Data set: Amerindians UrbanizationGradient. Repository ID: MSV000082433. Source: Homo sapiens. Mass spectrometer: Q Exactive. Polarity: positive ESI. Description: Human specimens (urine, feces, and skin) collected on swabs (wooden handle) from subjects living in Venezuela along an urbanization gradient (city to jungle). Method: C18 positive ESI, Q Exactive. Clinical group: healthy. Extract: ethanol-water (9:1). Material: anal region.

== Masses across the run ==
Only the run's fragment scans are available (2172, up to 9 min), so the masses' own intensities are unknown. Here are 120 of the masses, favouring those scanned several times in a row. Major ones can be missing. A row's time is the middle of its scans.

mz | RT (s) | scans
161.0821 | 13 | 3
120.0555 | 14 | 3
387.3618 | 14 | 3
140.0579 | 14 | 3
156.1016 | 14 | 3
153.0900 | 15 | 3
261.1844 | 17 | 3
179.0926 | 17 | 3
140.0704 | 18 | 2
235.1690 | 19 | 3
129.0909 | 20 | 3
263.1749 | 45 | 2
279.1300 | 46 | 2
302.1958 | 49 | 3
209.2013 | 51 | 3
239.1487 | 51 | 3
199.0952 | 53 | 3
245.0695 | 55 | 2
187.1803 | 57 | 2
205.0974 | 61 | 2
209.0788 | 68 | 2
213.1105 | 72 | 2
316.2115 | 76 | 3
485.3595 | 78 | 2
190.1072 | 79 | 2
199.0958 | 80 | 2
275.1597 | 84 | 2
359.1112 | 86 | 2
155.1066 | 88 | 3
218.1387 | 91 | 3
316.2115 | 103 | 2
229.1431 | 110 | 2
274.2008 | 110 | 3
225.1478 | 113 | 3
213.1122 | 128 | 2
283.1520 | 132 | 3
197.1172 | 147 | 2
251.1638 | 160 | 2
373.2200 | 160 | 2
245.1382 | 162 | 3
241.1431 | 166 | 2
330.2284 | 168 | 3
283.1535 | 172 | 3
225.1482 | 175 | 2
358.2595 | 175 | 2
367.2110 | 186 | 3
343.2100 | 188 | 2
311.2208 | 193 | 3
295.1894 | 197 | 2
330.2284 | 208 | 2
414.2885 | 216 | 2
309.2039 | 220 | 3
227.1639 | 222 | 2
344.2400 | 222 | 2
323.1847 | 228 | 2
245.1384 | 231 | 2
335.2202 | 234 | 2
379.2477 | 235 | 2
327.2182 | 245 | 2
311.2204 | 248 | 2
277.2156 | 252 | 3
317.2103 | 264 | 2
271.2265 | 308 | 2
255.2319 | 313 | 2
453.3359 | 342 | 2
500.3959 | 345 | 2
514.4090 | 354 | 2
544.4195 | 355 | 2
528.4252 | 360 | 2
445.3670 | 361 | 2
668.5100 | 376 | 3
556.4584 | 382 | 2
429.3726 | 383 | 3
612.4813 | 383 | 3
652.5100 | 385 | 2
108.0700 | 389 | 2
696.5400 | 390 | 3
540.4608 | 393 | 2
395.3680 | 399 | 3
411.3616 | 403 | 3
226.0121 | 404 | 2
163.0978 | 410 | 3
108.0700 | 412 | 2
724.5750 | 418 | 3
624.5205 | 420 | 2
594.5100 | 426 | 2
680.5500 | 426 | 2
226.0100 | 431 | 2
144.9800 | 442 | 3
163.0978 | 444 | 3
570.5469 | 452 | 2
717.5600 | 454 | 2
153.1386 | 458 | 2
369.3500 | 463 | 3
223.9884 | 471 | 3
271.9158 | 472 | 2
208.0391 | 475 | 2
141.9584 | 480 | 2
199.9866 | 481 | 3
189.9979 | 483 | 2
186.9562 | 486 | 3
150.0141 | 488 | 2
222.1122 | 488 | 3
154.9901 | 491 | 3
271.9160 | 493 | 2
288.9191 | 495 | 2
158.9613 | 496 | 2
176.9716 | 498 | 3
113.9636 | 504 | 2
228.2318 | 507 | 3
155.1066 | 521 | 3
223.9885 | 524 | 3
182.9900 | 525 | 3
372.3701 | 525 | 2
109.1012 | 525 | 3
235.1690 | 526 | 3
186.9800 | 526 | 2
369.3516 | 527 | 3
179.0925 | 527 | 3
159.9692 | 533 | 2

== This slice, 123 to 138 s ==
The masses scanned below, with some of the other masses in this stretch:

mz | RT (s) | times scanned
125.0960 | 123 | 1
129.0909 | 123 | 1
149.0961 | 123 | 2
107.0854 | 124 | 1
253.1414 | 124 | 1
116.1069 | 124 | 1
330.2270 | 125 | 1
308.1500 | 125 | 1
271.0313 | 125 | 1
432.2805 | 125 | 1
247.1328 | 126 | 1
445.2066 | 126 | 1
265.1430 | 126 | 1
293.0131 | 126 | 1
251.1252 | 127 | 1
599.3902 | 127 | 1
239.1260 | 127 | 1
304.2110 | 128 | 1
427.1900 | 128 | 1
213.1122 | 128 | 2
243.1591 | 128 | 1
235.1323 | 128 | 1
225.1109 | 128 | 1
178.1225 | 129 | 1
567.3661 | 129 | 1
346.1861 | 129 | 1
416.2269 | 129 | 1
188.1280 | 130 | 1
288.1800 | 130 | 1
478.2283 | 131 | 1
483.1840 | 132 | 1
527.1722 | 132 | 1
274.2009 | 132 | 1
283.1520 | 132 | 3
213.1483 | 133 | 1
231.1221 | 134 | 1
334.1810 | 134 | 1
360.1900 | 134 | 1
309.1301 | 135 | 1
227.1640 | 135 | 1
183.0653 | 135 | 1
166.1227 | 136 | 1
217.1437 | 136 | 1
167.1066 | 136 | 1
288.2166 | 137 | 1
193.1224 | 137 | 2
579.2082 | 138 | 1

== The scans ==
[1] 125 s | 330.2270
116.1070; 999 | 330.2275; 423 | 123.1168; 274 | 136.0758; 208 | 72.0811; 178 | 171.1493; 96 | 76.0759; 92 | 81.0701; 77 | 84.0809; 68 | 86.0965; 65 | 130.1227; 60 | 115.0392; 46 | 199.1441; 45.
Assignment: Likely formula C17H31NO5 ([M+H]+, ion C17H32NO5+).
Peaks:
- 72.0811 C4H10N+
- 76.0759 C3H10NO+
- 81.0701 C6H9+
- 84.0809 C5H10N+
- 86.0965 C5H12N+
- 115.0392 C5H7O3+
- 116.1070 C6H14NO+
- 123.1168 C9H15+
- 130.1227 C7H16NO+
- 136.0758 C8H10NO+
- 330.2275 C17H32NO5+ precursor
Ranked candidates for C17H31NO5 [M+H]+:
- COCCN1C(C)(C)CC(OC(=O)CCCC(=O)O)CC1(C)C (in silico), p=0.09
- COCCN1C(C)(C)CC(OC(=O)CCC(=O)OC)CC1(C)C (in silico), p=0.06
- other, p=0.85

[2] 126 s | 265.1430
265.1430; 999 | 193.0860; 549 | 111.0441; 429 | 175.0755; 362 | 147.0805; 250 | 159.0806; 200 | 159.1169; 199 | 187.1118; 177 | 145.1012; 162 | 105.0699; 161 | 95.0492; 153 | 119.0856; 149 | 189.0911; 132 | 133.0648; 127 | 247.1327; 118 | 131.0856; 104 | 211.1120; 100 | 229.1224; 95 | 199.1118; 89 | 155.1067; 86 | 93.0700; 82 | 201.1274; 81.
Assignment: Ion formula C15H21O4+; adduct and structure open.
Peaks:
- 93.0700 C7H9+
- 95.0492 C6H7O+
- 105.0699 C8H9+
- 111.0441 C6H7O2+
- 119.0856 C9H11+
- 131.0856 C10H11+
- 133.0648 C9H9O+
- 145.1012 C11H13+
- 147.0805 C10H11O+
- 155.1067 C9H15O2+
- 159.0806 C11H11O+
- 159.1169 C12H15+
- 175.0755 C11H11O2+ (C4H10O2 lost)
- 187.1118 C13H15O+ (C2H6O3 lost)
- 189.0911 C12H13O2+ (C3H8O2 lost)
- 193.0860 C11H13O3+ (C4H8O lost)
- 199.1118 C14H15O+
- 201.1274 C14H17O+ (CH2O2 + H2O lost)
- 211.1120 C15H15O+ (3 H2O lost)
- 229.1224 C15H17O2+ (2 H2O lost)
- 247.1327 C15H19O3+ (H2O lost)
- 265.1430 C15H21O4+ precursor

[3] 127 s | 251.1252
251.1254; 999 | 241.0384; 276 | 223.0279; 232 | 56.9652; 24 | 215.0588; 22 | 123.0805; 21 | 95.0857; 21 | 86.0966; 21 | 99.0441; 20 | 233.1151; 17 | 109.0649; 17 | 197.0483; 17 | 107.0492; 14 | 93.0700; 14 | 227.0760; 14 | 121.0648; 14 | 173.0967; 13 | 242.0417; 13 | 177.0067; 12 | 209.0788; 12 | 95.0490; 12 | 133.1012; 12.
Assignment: Ion formula probably C12H20NaO4+. A better scan would help confirm this.

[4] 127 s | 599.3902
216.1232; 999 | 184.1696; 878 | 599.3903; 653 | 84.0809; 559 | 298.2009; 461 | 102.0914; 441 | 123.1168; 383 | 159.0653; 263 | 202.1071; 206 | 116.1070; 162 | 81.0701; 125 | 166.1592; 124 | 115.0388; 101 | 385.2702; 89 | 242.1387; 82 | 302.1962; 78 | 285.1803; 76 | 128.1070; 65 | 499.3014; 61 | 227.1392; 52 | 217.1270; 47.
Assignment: Ion formula probably C31H55N2O9+.
Peaks:
- 81.0701 C6H9+
- 84.0809 C5H10N+
- 102.0914 C5H12NO+
- 115.0388 C5H7O3+
- 116.1070 C6H14NO+
- 123.1168 C9H15+
- 128.1070 C7H14NO+
- 159.0653 C7H11O4+
- 166.1592 C11H20N+
- 184.1696 C11H22NO+
- 202.1071 C9H16NO4+
- 216.1232 C10H18NO4+
- 227.1392 C11H19N2O3+
- 242.1387 C12H20NO4+
- 285.1803 C14H25N2O4+
- 298.2009 C16H28NO4+
- 302.1962 C15H28NO5+
- 385.2702 C20H37N2O5+
- 499.3014 C25H43N2O8+
- 599.3903 C31H55N2O9+ precursor

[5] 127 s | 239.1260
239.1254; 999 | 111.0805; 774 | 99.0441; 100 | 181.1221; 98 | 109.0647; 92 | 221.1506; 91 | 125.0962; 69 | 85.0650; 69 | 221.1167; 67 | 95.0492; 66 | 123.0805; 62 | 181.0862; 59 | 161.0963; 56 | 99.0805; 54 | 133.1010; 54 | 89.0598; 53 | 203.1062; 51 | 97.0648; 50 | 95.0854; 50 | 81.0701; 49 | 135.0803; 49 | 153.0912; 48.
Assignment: Ion formula probably C11H20NaO4+. This ion alone may not settle the call.
Peaks:
- 81.0701 C6H9+
- 85.0650 C5H9O+
- 89.0598 C4H9O2+
- 95.0492 C6H7O+
- 95.0854 C7H11+
- 97.0648 C6H9O+
- 99.0441 C5H7O2+
- 99.0805 C6H11O+
- 109.0647 C7H9O+
- 111.0805 C7H11O+
- 123.0805 C8H11O+
- 135.0803 C9H11O+
- 153.0912 C9H13O2+
- 161.0963 C11H13O+
- 181.1221 C11H17O2+
- 239.1254 C11H20NaO4+ precursor

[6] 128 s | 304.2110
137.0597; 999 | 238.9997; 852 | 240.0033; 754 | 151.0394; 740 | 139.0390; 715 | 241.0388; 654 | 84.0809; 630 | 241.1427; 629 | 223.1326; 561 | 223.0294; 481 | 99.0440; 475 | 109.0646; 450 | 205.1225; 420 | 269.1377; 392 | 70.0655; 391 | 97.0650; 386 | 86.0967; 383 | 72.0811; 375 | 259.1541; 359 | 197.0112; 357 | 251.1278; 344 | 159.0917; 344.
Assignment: Tentatively the lipid CAR 8:0;O (C15H29NO5, [M+H]+). A better scan would help confirm this.
Peaks:
- 70.0655 C4H8N+
- 72.0811 C4H10N+
- 84.0809 C5H10N+
- 86.0967 C5H12N+
- 97.0650 C6H9O+
- 99.0440 C5H7O2+
- 109.0646 C7H9O+
- 137.0597 C8H9O2+
- 139.0390 C7H7O3+
- 151.0394 C8H7O3+
- 205.1225 C13H17O2+
- 223.1326 C13H19O3+
- 241.1427 C13H21O4+
- 259.1541 C13H23O5+ (C2H7N lost)

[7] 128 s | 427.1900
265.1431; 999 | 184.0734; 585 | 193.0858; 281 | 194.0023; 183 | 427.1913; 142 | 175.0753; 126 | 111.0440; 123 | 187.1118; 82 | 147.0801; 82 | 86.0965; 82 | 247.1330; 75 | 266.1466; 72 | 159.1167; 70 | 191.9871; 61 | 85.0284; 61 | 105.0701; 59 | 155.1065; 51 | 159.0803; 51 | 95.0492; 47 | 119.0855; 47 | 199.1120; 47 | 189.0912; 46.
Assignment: Ranked ion formulas (unconfirmed): C20H31N2O6S+ 0.21. Fragments with one fitting formula: 159.1167 C12H15+, 105.0701 C8H9+, 86.0965 C5H12N+, 85.0284 C4H5O2+.

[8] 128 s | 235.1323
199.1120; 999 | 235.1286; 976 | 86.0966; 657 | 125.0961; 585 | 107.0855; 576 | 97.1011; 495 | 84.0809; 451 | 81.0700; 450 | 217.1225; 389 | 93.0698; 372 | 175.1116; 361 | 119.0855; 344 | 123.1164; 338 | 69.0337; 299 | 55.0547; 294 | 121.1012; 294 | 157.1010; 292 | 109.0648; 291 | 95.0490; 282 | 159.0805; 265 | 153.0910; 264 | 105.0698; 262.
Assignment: Precursor loses H2O to 217.1225, 2 H2O to 199.1120, C2H4O2 to 175.1116. Fragments with one fitting formula: 157.1010 C12H13+, 123.1164 C9H15+, 119.0855 C9H11+, 107.0855 C8H11+, 105.0698 C8H9+, 97.1011 C7H13+, 93.0698 C7H9+, 86.0966 C5H12N+, 84.0809 C5H10N+, 81.0700 C6H9+, 69.0337 C4H5O+, 55.0547 C4H7+. Commonly read as 86.0966 (leucine or isoleucine immonium), 84.0809 (lysine or pipecolate immonium), though other structures fit.

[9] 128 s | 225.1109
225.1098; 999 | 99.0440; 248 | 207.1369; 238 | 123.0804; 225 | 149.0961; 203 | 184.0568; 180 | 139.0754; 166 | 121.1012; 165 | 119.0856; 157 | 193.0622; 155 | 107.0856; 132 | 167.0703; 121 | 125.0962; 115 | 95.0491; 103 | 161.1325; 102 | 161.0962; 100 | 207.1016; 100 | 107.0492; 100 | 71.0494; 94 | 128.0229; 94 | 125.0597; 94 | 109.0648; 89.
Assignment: Precursor loses H2O to 207.1016, CH2O2 + H2O to 161.0962. Fragments with one fitting formula: 119.0856 C9H11+, 107.0856 C8H11+, 71.0494 C4H7O+.

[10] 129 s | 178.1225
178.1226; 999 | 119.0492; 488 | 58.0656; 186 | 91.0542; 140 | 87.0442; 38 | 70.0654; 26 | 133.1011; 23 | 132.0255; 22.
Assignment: Ion formula C11H16NO+; adduct and structure open.
Peaks:
- 58.0656 C3H8N+
- 70.0654 C4H8N+
- 91.0542 C7H7+ (C4H9NO lost)
- 119.0492 C8H7O+ (C3H9N lost)
- 178.1226 C11H16NO+ precursor
Ranked candidates for C11H16NO [M]+:
- (2-formylphenyl)methyl-trimethylazanium, C[N+](C)(C)Cc1ccccc1C=O, p=0.16
- trimethyl(phenacyl)azanium, C[N+](C)(C)CC(=O)c1ccccc1, p=0.09
- (3-formylphenyl)methyl-trimethylazanium, C[N+](C)(C)Cc1cccc(C=O)c1, p=0.06
- other, p=0.69

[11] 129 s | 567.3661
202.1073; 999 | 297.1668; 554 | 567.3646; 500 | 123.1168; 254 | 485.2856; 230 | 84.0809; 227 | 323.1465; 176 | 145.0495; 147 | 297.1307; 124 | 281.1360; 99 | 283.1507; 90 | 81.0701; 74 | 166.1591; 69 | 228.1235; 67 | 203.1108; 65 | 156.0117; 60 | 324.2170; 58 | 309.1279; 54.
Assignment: Likely formula C30H50N2O8 ([M+H]+, ion C30H51N2O8+). A better scan would help confirm this.
Peaks:
- 81.0701 C6H9+
- 84.0809 C5H10N+
- 123.1168 C9H15+
- 145.0495 C6H9O4+
- 166.1591 C11H20N+
- 202.1073 C9H16NO4+
- 228.1235 C11H18NO4+
- 281.1360 C10H21N2O7+
- 283.1507 C10H23N2O7+
- 297.1307 C10H21N2O8+
- 297.1668 C11H25N2O7+
- 323.1465 C12H23N2O8+
- 324.2170 C18H30NO4+
- 485.2856 C24H41N2O8+ (C6H10 lost)
- 567.3646 C30H51N2O8+ precursor

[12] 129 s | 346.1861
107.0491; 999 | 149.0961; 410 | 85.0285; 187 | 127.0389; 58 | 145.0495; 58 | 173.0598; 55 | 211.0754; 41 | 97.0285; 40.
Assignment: Likely Rhododendrin, CC(CCc1ccc(O)cc1)OC1OC(CO)C(O)C(O)C1O or a close isomer (C16H24O7, [M+NH4]+). Likely class: Fatty Acyls.
Peaks:
- 85.0285 C4H5O2+
- 97.0285 C5H5O2+
- 107.0491 C7H7O+
- 127.0389 C6H7O3+
- 145.0495 C6H9O4+
- 149.0961 C10H13O+
- 173.0598 C11H9O2+

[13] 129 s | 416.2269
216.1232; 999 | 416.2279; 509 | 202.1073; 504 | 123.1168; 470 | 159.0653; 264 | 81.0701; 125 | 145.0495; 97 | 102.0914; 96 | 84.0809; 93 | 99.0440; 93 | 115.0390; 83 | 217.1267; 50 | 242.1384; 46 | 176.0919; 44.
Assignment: Likely formula C20H33NO8 ([M+H]+, ion C20H34NO8+).
Peaks:
- 81.0701 C6H9+
- 84.0809 C5H10N+
- 99.0440 C5H7O2+
- 102.0914 C5H12NO+
- 115.0390 C5H7O3+
- 123.1168 C9H15+
- 145.0495 C6H9O4+
- 159.0653 C7H11O4+
- 176.0919 C7H14NO4+
- 202.1073 C9H16NO4+
- 216.1232 C10H18NO4+
- 242.1384 C12H20NO4+
- 416.2279 C20H34NO8+ precursor

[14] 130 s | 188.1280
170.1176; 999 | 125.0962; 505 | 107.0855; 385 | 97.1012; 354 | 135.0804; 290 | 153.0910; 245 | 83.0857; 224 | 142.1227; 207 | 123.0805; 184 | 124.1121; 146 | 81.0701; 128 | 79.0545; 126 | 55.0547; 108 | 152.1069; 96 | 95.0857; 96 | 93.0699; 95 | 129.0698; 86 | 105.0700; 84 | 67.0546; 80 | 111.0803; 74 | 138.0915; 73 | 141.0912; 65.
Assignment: Tentatively 9-amino-9-oxononanoic acid, NC(=O)CCCCCCCC(=O)O (C9H17NO3, [M+H]+).
Peaks:
- 55.0547 C4H7+
- 67.0546 C5H7+
- 79.0545 C6H7+
- 81.0701 C6H9+
- 83.0857 C6H11+
- 93.0699 C7H9+
- 95.0857 C7H11+ (C2H7NO3 lost)
- 97.1012 C7H13+ (C2H5NO3 lost)
- 105.0700 C8H9+
- 107.0855 C8H11+
- 111.0803 C7H11O+ (C2H7NO2 lost)
- 123.0805 C8H11O+
- 124.1121 C8H14N+ (CH2O2 + H2O lost)
- 135.0804 C9H11O+ (2 H2O + NH3 lost)
- 138.0915 C8H12NO+
- 141.0912 C8H13O2+ (CH5NO lost)
- 142.1227 C8H16NO+ (CH2O2 lost)
- 152.1069 C9H14NO+ (2 H2O lost)
- 153.0910 C9H13O2+ (H2O + NH3 lost)
- 170.1176 C9H16NO2+ (H2O lost)
Ranked candidates for C9H17NO3 [M+H]+:
- 9-amino-9-oxononanoic acid, NC(=O)CCCCCCCC(=O)O, p=0.50
- 8-amino-7-oxononanoic acid, CC(N)C(=O)CCCCCC(=O)O, p=0.07
- 8-amino-2-methyl-8-oxooctanoic acid, CC(CCCCCC(N)=O)C(=O)O, p=0.05
- other, p=0.38

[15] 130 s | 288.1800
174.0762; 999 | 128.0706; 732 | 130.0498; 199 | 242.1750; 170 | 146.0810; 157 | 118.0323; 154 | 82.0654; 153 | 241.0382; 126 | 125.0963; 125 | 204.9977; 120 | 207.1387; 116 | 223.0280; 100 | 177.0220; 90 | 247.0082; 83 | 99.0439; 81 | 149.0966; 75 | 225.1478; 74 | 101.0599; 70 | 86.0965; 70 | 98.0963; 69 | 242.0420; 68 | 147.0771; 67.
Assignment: Likely formula C14H25NO5 ([M+H]+, ion C14H26NO5+).
Peaks:
- 82.0654 C5H8N+
- 86.0965 C5H12N+
- 98.0963 C6H12N+
- 99.0439 C5H7O2+
- 101.0599 C5H9O2+
- 128.0706 C6H10NO2+
- 130.0498 C5H8NO3+
- 146.0810 C6H12NO3+
- 149.0966 C10H13O+
- 174.0762 C7H12NO4+
- 207.1387 C13H19O2+
- 225.1478 C13H21O3+ (CH5NO2 lost)
- 242.1750 C13H24NO3+ (CH2O2 lost)

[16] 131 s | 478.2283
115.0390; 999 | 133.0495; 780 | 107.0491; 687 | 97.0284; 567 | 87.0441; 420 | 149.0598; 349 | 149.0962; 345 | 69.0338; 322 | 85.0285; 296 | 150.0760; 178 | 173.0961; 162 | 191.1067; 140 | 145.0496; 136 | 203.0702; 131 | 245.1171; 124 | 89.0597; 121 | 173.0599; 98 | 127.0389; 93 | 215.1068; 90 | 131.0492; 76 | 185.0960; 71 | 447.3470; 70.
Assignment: Level 2: C21H32O11 | [M+NH4]+ | CC(CCc1ccc(O)cc1)OC1OC(COC2OCC(O)(CO)C2O)C(O)C(O)C1O A positional isomer or stereoisomer could give the same spectrum.
Peaks:
- 69.0338 C4H5O+
- 85.0285 C4H5O2+
- 87.0441 C4H7O2+
- 97.0284 C5H5O2+
- 107.0491 C7H7O+
- 115.0390 C5H7O3+
- 127.0389 C6H7O3+
- 131.0492 C9H7O+
- 133.0495 C5H9O4+
- 145.0496 C6H9O4+
- 149.0598 C9H9O2+
- 149.0962 C10H13O+
- 150.0760 C5H12NO4+
- 173.0599 C11H9O2+
- 173.0961 C12H13O+
- 185.0960 C13H13O+
- 191.1067 C12H15O2+
- 203.0702 C12H11O3+
- 215.1068 C14H15O2+
- 245.1171 C15H17O3+

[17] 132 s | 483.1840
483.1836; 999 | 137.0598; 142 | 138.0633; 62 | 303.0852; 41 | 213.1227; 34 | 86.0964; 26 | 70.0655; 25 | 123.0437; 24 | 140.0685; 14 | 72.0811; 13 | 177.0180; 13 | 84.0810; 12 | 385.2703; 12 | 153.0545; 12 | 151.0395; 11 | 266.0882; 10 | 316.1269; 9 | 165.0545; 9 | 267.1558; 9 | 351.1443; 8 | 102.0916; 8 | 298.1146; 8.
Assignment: Appears at about the same time as scan 16, and together they fit one molecule, C21H32O11, as [M+NH4]+ there and [M+Na]+ here. From this scan alone: Fragments with one fitting formula: 102.0916 C5H12NO+, 86.0964 C5H12N+, 84.0810 C5H10N+, 72.0811 C4H10N+, 70.0655 C4H8N+. Commonly read as 86.0964 (leucine or isoleucine immonium), 70.0655 (proline immonium), though other structures fit.

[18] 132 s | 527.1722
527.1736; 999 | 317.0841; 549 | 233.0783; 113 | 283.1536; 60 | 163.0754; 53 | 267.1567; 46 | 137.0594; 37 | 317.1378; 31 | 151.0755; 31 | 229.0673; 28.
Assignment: Likely formula C22H32O13 ([M+Na]+, ion C22H32NaO13+).
Peaks:
- 137.0594 C8H9O2+
- 151.0755 C9H11O2+
- 163.0754 C10H11O2+
- 229.0673 C8H14NaO6+
- 233.0783 C11H14NaO4+
- 267.1567 C13H24NaO4+
- 283.1536 C15H23O5+
- 317.0841 C11H18NaO9+
- 527.1736 C22H32NaO13+ precursor
Ranked candidates for C22H32O13 [M+Na]+:
- COc1cc(C=CCO)cc(OC)c1OC1OC(COC2OCC(O)(CO)C2O)C(O)C(O)C1O, p=0.17
- other, p=0.83

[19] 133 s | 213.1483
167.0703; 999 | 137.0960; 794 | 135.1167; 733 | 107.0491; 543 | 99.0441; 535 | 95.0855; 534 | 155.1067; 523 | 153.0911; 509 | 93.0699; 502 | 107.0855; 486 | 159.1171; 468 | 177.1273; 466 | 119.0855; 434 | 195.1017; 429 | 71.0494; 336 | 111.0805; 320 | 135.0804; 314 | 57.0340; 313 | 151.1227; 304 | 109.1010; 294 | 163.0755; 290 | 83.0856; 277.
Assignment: Likely formula C12H20O3 ([M+H]+, ion C12H21O3+).
Peaks:
- 57.0340 C3H5O+
- 71.0494 C4H7O+
- 83.0856 C6H11+
- 93.0699 C7H9+
- 95.0855 C7H11+
- 99.0441 C5H7O2+
- 107.0491 C7H7O+
- 107.0855 C8H11+
- 109.1010 C8H13+
- 111.0805 C7H11O+
- 119.0855 C9H11+
- 135.0804 C9H11O+
- 135.1167 C10H15+ (C2H6O3 lost)
- 137.0960 C9H13O+ (C3H8O2 lost)
- 153.0911 C9H13O2+ (C3H8O lost)
- 155.1067 C9H15O2+ (C3H6O lost)
- 159.1171 C12H15+ (3 H2O lost)
- 177.1273 C12H17O+ (2 H2O lost)

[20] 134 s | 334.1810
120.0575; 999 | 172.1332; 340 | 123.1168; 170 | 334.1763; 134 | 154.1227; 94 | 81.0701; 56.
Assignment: Ranked ion formulas (unconfirmed): C22H24NO2+ 0.69. The first would be C22H23NO2 as [M+H]+. Under C22H24NO2+: assigned product ions: 154.1227 C9H16NO+, 123.1168 C9H15+, 81.0701 C6H9+.

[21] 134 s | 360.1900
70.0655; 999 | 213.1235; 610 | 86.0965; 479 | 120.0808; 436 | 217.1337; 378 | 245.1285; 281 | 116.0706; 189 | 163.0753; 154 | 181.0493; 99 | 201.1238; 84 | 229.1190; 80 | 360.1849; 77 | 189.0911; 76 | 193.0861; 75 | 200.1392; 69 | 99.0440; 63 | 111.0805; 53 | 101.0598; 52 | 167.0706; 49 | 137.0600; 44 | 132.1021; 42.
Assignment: Tentatively Phe-Pro-Pro, NC(Cc1ccccc1)C(=O)N1CCCC1C(=O)N1CCCC1C(=O)O or a related isomer (C19H25N3O4, [M+H]+). A better scan would help confirm this.
Peaks:
- 70.0655 C4H8N+
- 86.0965 C5H12N+
- 99.0440 C5H7O2+
- 101.0598 C5H9O2+
- 111.0805 C7H11O+
- 116.0706 C5H10NO2+
- 120.0808 C8H10N+
- 132.1021 C6H14NO2+
- 137.0600 C8H9O2+
- 163.0753 C10H11O2+
- 167.0706 C9H11O3+
- 181.0493 C9H9O4+
- 189.0911 C12H13O2+
- 193.0861 C11H13O3+
- 200.1392 C9H18N3O2+
- 201.1238 C9H17N2O3+
- 213.1235 C10H17N2O3+
- 217.1337 C13H17N2O+
- 229.1190 C10H17N2O4+
- 245.1285 C14H17N2O2+

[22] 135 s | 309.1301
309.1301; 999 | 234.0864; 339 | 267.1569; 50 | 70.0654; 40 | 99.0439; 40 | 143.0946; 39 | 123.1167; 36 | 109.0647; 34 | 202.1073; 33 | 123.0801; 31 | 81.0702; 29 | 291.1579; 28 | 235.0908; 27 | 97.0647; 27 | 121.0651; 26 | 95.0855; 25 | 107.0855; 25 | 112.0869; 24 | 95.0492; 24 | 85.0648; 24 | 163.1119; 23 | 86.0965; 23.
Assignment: Ranked ion formulas (unconfirmed): C12H17N6O4+ 0.25; C12H25N2O3S2+ 0.09. Fragments with one fitting formula: 123.1167 C9H15+, 121.0651 C8H9O+, 112.0869 C5H10N3+, 107.0855 C8H11+, 95.0855 C7H11+, 86.0965 C5H12N+, 81.0702 C6H9+, 70.0654 C4H8N+.

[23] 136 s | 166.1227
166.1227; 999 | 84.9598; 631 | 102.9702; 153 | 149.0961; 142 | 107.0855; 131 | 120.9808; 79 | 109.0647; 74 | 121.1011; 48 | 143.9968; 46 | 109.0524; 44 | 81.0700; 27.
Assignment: Ion formula C10H16NO+; adduct and structure open.

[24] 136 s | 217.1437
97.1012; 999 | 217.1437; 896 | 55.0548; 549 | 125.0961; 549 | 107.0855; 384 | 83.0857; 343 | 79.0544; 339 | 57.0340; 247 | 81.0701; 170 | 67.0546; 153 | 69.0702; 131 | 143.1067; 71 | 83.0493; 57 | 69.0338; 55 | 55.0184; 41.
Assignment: Tentatively the lipid MG 8:0;O (C11H22O5, [M+H-H2O]+).
Peaks:
- 55.0184 C3H3O+
- 55.0548 C4H7+
- 57.0340 C3H5O+
- 67.0546 C5H7+
- 69.0338 C4H5O+
- 69.0702 C5H9+
- 79.0544 C6H7+
- 81.0701 C6H9+
- 83.0493 C5H7O+
- 83.0857 C6H11+
- 97.1012 C7H13+
- 107.0855 C8H11+
- 143.1067 C8H15O2+ (C3H6O2 lost)
- 217.1437 C11H21O4+ precursor

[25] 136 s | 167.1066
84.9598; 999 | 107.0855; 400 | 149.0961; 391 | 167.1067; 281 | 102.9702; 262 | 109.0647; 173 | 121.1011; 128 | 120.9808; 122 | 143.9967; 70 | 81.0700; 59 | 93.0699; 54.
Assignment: Likely formula C10H14O2 ([M+H]+, ion C10H15O2+).

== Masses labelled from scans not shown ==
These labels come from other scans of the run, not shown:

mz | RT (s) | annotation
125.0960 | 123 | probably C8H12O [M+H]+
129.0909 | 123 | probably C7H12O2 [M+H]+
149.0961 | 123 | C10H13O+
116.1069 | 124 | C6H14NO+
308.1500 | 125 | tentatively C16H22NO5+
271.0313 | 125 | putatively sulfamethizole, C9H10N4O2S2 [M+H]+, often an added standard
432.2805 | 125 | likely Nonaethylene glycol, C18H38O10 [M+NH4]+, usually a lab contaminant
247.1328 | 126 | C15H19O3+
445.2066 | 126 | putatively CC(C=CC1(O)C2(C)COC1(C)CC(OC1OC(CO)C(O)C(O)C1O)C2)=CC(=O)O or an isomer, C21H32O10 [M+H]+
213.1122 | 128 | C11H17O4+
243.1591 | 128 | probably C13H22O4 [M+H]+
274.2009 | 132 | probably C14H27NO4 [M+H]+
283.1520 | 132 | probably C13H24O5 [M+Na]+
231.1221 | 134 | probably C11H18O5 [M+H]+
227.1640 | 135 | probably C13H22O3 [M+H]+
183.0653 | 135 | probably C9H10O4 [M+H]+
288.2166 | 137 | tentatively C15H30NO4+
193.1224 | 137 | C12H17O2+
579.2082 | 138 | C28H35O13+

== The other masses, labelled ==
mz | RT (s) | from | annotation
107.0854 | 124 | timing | probably [M+H-H2O]+ of the molecule that gives 125.0960 (C8H12O)
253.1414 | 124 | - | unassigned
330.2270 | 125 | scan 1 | probably C17H31NO5 [M+H]+
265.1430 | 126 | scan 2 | C15H21O4+
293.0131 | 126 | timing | probably [M+Na]+ of the molecule that gives 271.0313 (putatively sulfamethizole), often an added standard
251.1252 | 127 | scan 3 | tentatively C12H20NaO4+
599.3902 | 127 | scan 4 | tentatively C31H55N2O9+
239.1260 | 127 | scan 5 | tentatively C11H20NaO4+
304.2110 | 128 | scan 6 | tentatively CAR 8:0;O, C15H29NO5 [M+H]+
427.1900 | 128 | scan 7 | unassigned
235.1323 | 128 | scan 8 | unassigned
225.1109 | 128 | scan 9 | unassigned
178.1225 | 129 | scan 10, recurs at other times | C11H16NO+ (perhaps background, or a peak's tail)
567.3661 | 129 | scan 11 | probably C30H50N2O8 [M+H]+
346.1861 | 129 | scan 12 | likely Rhododendrin or an isomer, C16H24O7 [M+NH4]+
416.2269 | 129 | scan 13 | probably C20H33NO8 [M+H]+
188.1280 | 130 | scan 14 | tentatively 9-amino-9-oxononanoic acid, C9H17NO3 [M+H]+
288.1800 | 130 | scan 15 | probably C14H25NO5 [M+H]+
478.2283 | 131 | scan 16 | putatively CC(CCc1ccc(O)cc1)OC1OC(COC2OCC(O)(CO)C2O)C(O)C(O)C1O or an isomer, C21H32O11 [M+NH4]+
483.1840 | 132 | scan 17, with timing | probably [M+Na]+ of the molecule that gives 478.2283 (C21H32O11)
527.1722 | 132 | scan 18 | probably C22H32O13 [M+Na]+
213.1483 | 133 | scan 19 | probably C12H20O3 [M+H]+
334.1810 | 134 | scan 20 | unassigned
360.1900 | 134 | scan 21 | tentatively Phe-Pro-Pro or an isomer, C19H25N3O4 [M+H]+
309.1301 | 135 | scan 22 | unassigned
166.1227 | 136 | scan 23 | probably C10H16NO+
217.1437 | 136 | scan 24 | tentatively MG 8:0;O, C11H22O5 [M+H-H2O]+
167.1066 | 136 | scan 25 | probably C10H14O2 [M+H]+

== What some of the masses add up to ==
- At 123 s, 2 masses probably come from one molecule, C8H12O: 125.0960 [M+H]+ and 107.0854 [M+H-H2O]+.
- At 125 s, 2 masses probably come from one molecule, putatively sulfamethizole (C9H10N4O2S2), often an added standard: 271.0313 [M+H]+ and 293.0131 [M+Na]+.
- At 131 s, 2 masses probably come from one molecule, putatively CC(CCc1ccc(O)cc1)OC1OC(COC2OCC(O)(CO)C2O)C(O)C(O)C1O or an isomer (C21H32O11): 478.2283 [M+NH4]+ and 483.1840 [M+Na]+.